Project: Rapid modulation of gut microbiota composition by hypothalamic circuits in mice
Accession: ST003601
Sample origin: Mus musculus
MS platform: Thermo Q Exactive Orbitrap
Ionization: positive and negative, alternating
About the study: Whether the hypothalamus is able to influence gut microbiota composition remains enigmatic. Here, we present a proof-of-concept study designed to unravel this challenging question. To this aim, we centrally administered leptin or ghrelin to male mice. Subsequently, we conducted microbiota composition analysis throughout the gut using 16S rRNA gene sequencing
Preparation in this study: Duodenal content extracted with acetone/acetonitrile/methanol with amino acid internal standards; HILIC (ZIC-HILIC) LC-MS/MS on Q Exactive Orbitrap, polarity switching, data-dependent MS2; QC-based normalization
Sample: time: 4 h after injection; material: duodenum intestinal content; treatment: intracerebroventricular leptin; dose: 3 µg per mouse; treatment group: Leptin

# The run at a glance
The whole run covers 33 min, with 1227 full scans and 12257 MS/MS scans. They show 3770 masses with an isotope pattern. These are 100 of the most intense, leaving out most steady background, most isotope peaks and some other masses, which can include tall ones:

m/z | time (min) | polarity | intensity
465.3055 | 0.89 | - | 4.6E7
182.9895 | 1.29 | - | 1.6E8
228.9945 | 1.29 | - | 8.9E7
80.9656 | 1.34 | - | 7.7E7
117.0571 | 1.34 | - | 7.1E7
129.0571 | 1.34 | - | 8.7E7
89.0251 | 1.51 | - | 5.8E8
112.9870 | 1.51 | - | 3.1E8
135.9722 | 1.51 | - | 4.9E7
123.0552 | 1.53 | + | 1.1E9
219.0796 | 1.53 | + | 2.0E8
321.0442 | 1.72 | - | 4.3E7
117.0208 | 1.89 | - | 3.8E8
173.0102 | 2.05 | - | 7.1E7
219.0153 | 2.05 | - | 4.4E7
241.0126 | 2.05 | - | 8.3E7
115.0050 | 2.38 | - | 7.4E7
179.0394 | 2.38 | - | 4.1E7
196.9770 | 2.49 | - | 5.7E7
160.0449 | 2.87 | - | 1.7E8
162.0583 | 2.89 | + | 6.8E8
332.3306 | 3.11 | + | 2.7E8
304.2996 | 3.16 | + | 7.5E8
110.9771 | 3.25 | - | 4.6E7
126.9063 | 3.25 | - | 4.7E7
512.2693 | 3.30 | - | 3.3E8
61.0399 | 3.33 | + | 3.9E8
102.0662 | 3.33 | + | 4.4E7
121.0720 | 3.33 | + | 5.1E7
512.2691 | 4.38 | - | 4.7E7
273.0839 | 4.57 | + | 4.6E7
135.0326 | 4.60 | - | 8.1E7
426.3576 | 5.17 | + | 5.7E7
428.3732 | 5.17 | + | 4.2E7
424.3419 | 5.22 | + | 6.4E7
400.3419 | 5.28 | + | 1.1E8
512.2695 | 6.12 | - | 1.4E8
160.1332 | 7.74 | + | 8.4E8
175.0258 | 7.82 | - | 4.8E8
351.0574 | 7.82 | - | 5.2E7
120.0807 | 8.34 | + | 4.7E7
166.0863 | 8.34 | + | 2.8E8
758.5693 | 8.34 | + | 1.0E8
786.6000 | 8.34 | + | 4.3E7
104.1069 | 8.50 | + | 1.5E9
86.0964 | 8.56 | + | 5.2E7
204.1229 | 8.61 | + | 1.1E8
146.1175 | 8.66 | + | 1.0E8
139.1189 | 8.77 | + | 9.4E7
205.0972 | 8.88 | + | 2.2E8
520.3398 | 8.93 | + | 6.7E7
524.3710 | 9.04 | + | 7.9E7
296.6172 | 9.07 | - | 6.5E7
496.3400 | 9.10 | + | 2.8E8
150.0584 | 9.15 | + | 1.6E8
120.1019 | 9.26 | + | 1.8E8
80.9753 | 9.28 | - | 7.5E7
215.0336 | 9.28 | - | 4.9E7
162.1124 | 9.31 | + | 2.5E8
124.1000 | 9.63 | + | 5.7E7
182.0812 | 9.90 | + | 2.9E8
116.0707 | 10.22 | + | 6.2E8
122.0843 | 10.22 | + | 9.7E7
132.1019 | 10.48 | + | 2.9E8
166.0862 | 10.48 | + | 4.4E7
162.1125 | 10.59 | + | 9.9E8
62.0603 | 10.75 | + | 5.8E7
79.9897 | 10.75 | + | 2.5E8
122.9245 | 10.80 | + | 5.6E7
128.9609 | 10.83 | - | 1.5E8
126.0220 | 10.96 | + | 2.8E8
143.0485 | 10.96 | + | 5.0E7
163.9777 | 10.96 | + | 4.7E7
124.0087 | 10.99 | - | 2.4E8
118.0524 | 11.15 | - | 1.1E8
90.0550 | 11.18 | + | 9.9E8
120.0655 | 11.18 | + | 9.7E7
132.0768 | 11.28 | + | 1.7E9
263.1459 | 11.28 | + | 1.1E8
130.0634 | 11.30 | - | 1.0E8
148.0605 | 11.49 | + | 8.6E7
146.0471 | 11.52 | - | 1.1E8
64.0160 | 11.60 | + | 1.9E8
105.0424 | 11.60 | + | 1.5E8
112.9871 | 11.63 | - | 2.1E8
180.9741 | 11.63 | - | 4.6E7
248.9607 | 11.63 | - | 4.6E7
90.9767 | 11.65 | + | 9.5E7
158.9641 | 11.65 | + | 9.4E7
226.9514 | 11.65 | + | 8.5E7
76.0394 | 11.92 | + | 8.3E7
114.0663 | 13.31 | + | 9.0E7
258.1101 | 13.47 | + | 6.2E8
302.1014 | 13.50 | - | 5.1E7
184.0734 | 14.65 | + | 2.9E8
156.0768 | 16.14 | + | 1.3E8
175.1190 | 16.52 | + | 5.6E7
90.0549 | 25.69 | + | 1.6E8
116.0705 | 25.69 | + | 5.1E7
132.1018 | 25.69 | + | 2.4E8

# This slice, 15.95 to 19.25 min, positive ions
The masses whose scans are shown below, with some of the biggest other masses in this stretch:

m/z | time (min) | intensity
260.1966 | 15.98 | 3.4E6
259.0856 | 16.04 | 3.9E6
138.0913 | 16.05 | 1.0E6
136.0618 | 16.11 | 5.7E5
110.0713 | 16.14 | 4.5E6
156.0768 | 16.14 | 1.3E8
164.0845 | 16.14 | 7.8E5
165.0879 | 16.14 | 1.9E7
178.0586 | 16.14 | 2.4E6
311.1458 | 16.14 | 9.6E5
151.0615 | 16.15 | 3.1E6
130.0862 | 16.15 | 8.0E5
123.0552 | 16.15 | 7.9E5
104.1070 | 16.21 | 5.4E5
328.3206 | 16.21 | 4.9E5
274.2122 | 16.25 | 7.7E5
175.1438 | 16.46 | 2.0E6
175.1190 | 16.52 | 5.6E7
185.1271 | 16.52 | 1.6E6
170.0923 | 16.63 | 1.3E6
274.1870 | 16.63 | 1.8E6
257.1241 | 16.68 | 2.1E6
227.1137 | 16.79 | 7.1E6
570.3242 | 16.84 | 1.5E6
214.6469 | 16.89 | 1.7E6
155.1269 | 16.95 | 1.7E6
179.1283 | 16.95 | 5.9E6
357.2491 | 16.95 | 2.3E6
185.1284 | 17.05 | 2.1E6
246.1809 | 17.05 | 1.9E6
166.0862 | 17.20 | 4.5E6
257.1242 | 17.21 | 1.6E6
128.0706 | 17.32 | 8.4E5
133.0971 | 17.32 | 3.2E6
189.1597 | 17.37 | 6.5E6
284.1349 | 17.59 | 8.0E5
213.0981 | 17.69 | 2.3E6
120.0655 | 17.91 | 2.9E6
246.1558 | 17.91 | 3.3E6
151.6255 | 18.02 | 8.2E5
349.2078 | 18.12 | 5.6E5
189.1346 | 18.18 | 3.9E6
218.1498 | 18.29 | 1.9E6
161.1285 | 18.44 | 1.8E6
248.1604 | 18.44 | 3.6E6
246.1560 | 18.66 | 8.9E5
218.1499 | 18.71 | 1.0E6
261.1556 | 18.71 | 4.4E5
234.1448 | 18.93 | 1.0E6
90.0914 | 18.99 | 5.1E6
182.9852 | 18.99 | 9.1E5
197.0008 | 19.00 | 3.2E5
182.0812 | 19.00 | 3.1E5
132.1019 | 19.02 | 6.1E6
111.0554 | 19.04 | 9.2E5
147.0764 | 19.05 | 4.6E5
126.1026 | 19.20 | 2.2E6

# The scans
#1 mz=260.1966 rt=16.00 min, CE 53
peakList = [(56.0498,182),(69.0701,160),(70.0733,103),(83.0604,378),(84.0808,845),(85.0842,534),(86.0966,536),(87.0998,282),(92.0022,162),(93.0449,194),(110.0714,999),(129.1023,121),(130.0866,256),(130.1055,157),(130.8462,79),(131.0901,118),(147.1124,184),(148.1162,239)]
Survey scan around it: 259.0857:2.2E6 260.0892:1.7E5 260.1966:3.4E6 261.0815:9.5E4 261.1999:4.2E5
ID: Ion C12H26N3O3+, likely [M+H]+ of C12H25N3O3; structure open. Likely class: Carboxylic acids and derivatives.

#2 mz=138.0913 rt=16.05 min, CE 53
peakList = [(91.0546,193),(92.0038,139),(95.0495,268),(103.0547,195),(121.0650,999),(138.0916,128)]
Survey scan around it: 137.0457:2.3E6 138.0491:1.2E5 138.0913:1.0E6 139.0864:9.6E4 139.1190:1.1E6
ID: The ion is C8H12NO+.

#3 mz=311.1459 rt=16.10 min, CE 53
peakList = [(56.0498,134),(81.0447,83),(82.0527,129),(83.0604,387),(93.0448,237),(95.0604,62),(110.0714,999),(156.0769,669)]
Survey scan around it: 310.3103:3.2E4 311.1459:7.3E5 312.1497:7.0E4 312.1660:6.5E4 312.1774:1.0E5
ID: Assigned product ions: 156.0769 C6H10N3O2+, 110.0714 C5H8N3+. The ion is C12H19N6O4+. Likely class: Carboxylic acids and derivatives.

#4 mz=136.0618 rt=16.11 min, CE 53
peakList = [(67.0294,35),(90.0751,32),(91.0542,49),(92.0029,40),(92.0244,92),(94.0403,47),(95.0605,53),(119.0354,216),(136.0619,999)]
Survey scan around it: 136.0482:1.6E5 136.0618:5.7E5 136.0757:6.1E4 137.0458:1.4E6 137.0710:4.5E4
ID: Assigned ions: 119.0354 C5H3N4+, 94.0403 C4H4N3+, 92.0244 C4H2N3+. The ion is C5H6N5+. Likely class: Imidazopyrimidines.

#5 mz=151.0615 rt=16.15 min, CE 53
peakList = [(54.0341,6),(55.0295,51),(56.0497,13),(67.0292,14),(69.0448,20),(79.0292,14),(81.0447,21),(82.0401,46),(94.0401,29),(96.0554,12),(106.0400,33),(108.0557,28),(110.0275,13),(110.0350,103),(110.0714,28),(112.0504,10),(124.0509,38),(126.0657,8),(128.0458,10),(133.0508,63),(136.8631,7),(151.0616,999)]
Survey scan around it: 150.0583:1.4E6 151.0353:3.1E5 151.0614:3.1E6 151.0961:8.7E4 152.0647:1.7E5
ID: Fragments: 133.0508 C6H5N4+, 110.0350 C4H4N3O+, 55.0295 C2H3N2+. The ion is C6H7N4O+. Likely class: Imidazopyrimidines.

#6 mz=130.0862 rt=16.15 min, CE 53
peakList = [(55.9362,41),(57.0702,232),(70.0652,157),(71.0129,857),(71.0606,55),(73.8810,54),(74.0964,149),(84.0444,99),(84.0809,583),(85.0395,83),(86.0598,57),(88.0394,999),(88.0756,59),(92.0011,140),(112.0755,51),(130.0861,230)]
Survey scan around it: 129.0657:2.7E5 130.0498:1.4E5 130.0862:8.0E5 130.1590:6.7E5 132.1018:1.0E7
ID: Fragments: 88.0394 C3H6NO2+, 84.0809 C5H10N+, 74.0964 C4H12N+, 71.0129 C3H3O2+, 70.0652 C4H8N+, 57.0702 C4H9+. Ion C6H12NO2+, likely [M+H]+ of C6H11NO2; structure open. Likely class: Carboxylic acids and derivatives.
Candidates for C6H11NO2 [M+H]+, with the chance of each:
  Pipecolic acid, O=C(O)C1CCCCN1, p=32%
  2-iminohexanoic acid, CCCCC(=N)C(=O)O, p=4%
  other, p=64%

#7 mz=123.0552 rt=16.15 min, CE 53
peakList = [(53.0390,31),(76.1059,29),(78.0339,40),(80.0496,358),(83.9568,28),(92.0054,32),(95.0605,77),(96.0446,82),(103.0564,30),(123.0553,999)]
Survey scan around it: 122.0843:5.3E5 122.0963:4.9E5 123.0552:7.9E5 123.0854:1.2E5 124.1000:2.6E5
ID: The ion is C6H7N2O+. Likely class: Pyridines and derivatives.

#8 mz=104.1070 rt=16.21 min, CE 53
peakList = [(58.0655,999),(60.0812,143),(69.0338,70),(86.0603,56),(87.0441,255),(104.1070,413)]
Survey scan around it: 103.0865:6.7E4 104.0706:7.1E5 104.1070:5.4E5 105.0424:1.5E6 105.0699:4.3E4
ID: The ion is C5H14NO+. This scan alone may not settle the call. The spectrum may be mixed.

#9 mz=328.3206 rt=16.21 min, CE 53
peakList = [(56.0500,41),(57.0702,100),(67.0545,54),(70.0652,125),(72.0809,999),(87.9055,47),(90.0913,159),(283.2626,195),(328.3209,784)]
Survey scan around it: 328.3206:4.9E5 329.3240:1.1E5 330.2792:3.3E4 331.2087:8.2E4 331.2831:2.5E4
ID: Ion C20H42NO2+, likely [M+H]+ of C20H41NO2; structure open. Likely class: Fatty Acyls.
Candidates for C20H41NO2 [M+H]+, with the chance of each:
  2-(dimethylamino)ethyl hexadecanoate, CCCCCCCCCCCCCCCC(=O)OCCN(C)C, p=16%
  1-(dimethylamino)ethyl hexadecanoate, CCCCCCCCCCCCCCCC(=O)OC(C)N(C)C, p=9%
  other, p=75%

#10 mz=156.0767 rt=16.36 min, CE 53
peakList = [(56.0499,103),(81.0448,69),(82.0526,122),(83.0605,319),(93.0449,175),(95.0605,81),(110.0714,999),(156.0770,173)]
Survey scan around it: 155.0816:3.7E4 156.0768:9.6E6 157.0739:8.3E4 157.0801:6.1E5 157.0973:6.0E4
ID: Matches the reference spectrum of histidine. Formula C6H9N3O2, ion [M+H]+, structure NC(Cc1c[nH]cn1)C(=O)O. No standard was run, so an isomer is possible. Compound class: Organic acids and derivatives > Carboxylic acids and derivatives.

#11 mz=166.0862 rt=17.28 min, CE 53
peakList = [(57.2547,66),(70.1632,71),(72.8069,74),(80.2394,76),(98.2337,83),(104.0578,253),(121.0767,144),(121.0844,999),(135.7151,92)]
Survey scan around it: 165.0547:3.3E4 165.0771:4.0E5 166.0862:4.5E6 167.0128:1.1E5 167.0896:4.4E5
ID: Tentative composition C9H12NO2+. Some main peaks are unassigned, so the spectrum may be mixed.

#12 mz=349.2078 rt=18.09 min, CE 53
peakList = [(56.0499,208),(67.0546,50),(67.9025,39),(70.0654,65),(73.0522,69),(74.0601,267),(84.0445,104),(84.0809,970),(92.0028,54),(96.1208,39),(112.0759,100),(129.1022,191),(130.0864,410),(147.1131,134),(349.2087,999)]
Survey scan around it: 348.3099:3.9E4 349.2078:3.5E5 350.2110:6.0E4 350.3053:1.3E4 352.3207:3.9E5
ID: Ion C14H29N4O6+, likely [M+H]+ of C14H28N4O6; structure open. Likely class: Polypeptides.
Candidates for C14H28N4O6 [M+H]+, with the chance of each:
  Thr-Thr-Lys, CC(O)C(N)C(=O)NC(C(=O)NC(CCCCN)C(=O)O)C(C)O, p=47%
  Thr-Lys-Thr, CC(O)C(N)C(=O)NC(CCCCN)C(=O)NC(C(=O)O)C(C)O, p=4%
  other, p=49%

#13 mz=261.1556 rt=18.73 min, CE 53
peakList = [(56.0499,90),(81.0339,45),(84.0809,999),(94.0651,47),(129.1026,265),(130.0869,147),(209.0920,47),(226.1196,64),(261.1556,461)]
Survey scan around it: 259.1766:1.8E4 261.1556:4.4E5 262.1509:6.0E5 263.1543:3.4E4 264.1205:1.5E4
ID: Fragments: 226.1196 C10H16N3O3+, 130.0869 C6H12NO2+, 129.1026 C6H13N2O+, 94.0651 C6H8N+, 84.0809 C5H10N+, 56.0499 C3H6N+. Ion C10H21N4O4+, likely [M+H]+ of C10H20N4O4; structure open. Likely class: Carboxylic acids and derivatives.

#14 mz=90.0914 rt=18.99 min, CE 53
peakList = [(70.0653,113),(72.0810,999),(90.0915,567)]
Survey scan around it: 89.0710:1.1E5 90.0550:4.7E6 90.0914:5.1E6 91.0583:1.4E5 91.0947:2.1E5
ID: Likely Dimethylethanolamine, CN(C)CCO (C4H11NO, [M+H]+). Likely class: Organonitrogen compounds.
Candidates for C4H11NO [M+H]+, with the chance of each:
  Dimethylethanolamine, CN(C)CCO, p=77%
  other, p=23%

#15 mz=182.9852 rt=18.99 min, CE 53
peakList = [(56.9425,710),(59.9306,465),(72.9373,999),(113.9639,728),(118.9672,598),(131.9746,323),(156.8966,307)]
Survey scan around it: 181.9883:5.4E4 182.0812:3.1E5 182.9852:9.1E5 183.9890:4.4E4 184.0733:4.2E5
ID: Reads as inorganic or metal-containing ion.

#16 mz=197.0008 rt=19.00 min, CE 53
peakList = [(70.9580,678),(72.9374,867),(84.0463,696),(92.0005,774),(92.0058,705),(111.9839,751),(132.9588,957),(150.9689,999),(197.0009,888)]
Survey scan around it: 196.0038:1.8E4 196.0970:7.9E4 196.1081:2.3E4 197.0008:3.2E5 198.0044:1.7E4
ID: Reads as inorganic or metal-containing ion.

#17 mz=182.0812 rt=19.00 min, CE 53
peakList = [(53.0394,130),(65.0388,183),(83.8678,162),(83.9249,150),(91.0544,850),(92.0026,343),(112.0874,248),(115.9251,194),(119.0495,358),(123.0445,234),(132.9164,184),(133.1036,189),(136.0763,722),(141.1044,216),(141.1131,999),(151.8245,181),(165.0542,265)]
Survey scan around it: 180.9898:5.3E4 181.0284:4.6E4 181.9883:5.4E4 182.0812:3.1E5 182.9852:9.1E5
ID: The ion is C9H12NO3+. This scan alone may not settle the call.

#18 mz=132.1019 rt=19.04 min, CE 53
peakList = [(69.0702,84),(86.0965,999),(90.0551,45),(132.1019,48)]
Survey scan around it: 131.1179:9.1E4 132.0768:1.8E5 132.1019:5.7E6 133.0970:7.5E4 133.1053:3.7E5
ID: Fragments: 90.0551 C3H8NO2+, 86.0965 C5H12N+, 69.0702 C5H9+. Tentatively Isoleucine, CCC(C)C(N)C(=O)O or a related isomer (C6H13NO2, [M+H]+). Likely class: Carboxylic acids and derivatives.
Candidates for C6H13NO2 [M+H]+, with the chance of each:
  Isoleucine, CCC(C)C(N)C(=O)O, p=34%
  Leucine, CC(C)CC(N)C(=O)O, p=9%
  Norleucine, CCCCC(N)C(=O)O, p=3%
  other, p=54%

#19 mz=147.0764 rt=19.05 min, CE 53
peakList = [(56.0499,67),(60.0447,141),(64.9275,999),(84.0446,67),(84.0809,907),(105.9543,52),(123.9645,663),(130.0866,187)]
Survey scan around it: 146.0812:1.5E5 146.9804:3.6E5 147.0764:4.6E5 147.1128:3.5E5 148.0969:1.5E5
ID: The ion is C5H11N2O3+. Some main peaks are unassigned, so the spectrum may be mixed. The spectrum may be mixed.

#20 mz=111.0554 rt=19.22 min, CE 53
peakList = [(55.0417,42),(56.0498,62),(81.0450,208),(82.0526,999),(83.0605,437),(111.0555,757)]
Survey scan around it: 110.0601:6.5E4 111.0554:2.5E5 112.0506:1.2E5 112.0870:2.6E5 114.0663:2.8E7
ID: Likely Imidazole-4-acetaldehyde, O=CCc1c[nH]cn1 (C5H6N2O, [M+H]+). Likely class: Azoles.
Candidates for C5H6N2O [M+H]+, with the chance of each:
  Imidazole-4-acetaldehyde, O=CCc1c[nH]cn1, p=82%
  other, p=18%

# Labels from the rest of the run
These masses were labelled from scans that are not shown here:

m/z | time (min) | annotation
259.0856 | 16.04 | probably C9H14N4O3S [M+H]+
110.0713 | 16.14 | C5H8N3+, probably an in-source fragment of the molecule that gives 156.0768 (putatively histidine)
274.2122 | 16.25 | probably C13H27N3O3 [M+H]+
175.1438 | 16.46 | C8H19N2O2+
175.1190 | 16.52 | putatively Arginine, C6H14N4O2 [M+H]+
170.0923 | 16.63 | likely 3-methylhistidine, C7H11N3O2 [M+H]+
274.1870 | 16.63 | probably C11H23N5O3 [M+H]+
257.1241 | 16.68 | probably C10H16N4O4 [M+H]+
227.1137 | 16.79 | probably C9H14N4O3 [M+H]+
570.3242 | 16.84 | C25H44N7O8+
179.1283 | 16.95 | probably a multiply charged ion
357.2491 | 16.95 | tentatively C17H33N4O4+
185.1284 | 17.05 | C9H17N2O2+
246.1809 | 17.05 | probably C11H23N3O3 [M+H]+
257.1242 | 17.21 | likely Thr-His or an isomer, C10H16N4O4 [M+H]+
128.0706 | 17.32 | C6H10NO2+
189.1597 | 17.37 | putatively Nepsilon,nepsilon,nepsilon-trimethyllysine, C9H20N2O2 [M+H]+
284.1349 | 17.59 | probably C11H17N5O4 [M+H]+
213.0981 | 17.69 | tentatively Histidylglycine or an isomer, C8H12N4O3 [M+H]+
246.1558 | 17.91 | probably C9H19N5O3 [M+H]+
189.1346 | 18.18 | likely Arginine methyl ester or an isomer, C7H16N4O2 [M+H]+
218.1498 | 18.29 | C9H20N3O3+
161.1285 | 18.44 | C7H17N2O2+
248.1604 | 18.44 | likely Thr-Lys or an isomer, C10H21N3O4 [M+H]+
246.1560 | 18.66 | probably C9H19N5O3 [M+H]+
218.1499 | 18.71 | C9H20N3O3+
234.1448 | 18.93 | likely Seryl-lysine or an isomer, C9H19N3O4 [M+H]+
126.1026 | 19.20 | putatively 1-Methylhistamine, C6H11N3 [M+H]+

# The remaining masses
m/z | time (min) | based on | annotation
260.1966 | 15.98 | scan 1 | probably C12H25N3O3 [M+H]+
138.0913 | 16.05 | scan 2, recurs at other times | C8H12NO+ (perhaps background, or a peak's tail)
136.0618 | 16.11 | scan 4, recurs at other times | C5H6N5+ (perhaps background, or a peak's tail)
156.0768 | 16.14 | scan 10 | putatively histidine, C6H9N3O2 [M+H]+
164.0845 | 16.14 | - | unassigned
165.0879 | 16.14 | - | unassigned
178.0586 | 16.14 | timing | probably [M+Na]+ of the molecule that gives 156.0768 (putatively histidine)
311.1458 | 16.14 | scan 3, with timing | probably [2M+H]+ of the molecule that gives 156.0768 (putatively histidine)
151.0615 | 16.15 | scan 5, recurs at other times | C6H7N4O+ (perhaps background, or a peak's tail)
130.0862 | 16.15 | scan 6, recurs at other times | probably C6H11NO2 [M+H]+ (perhaps background, or a peak's tail)
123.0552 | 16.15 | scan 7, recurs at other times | C6H7N2O+ (perhaps background, or a peak's tail)
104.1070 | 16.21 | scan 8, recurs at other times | probably C5H14NO+ (the spectrum may be mixed) (perhaps background, or a peak's tail)
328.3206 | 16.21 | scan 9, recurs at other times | probably C20H41NO2 [M+H]+ (perhaps background, or a peak's tail)
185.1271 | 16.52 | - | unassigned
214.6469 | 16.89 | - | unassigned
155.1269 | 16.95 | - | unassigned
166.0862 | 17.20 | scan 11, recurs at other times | tentatively C9H12NO2+ (the spectrum may be mixed) (perhaps background, or a peak's tail)
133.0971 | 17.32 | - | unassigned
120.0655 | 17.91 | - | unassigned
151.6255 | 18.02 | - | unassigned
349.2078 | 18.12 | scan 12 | probably C14H28N4O6 [M+H]+
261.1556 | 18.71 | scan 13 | probably C10H20N4O4 [M+H]+
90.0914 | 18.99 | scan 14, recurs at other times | likely Dimethylethanolamine, C4H11NO [M+H]+ (perhaps background, or a peak's tail)
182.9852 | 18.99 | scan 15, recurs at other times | probably an inorganic or metal-containing ion (perhaps background, or a peak's tail)
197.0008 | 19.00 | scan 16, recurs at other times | probably an inorganic or metal-containing ion (perhaps background, or a peak's tail)
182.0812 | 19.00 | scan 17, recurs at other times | probably C9H12NO3+ (perhaps background, or a peak's tail)
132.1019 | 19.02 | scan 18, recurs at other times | tentatively Isoleucine or an isomer, C6H13NO2 [M+H]+ (perhaps background, or a peak's tail)
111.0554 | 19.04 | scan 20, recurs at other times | likely Imidazole-4-acetaldehyde, C5H6N2O [M+H]+ (perhaps background, or a peak's tail)
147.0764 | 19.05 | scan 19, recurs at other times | probably C5H11N2O3+ (the spectrum may be mixed) (perhaps background, or a peak's tail)

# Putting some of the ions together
- At 16.14 min, 4 masses probably come from one molecule, putatively histidine (C6H9N3O2): 156.0768 [M+H]+, 178.0586 [M+Na]+, 311.1458 [2M+H]+ and 110.0713 fragment.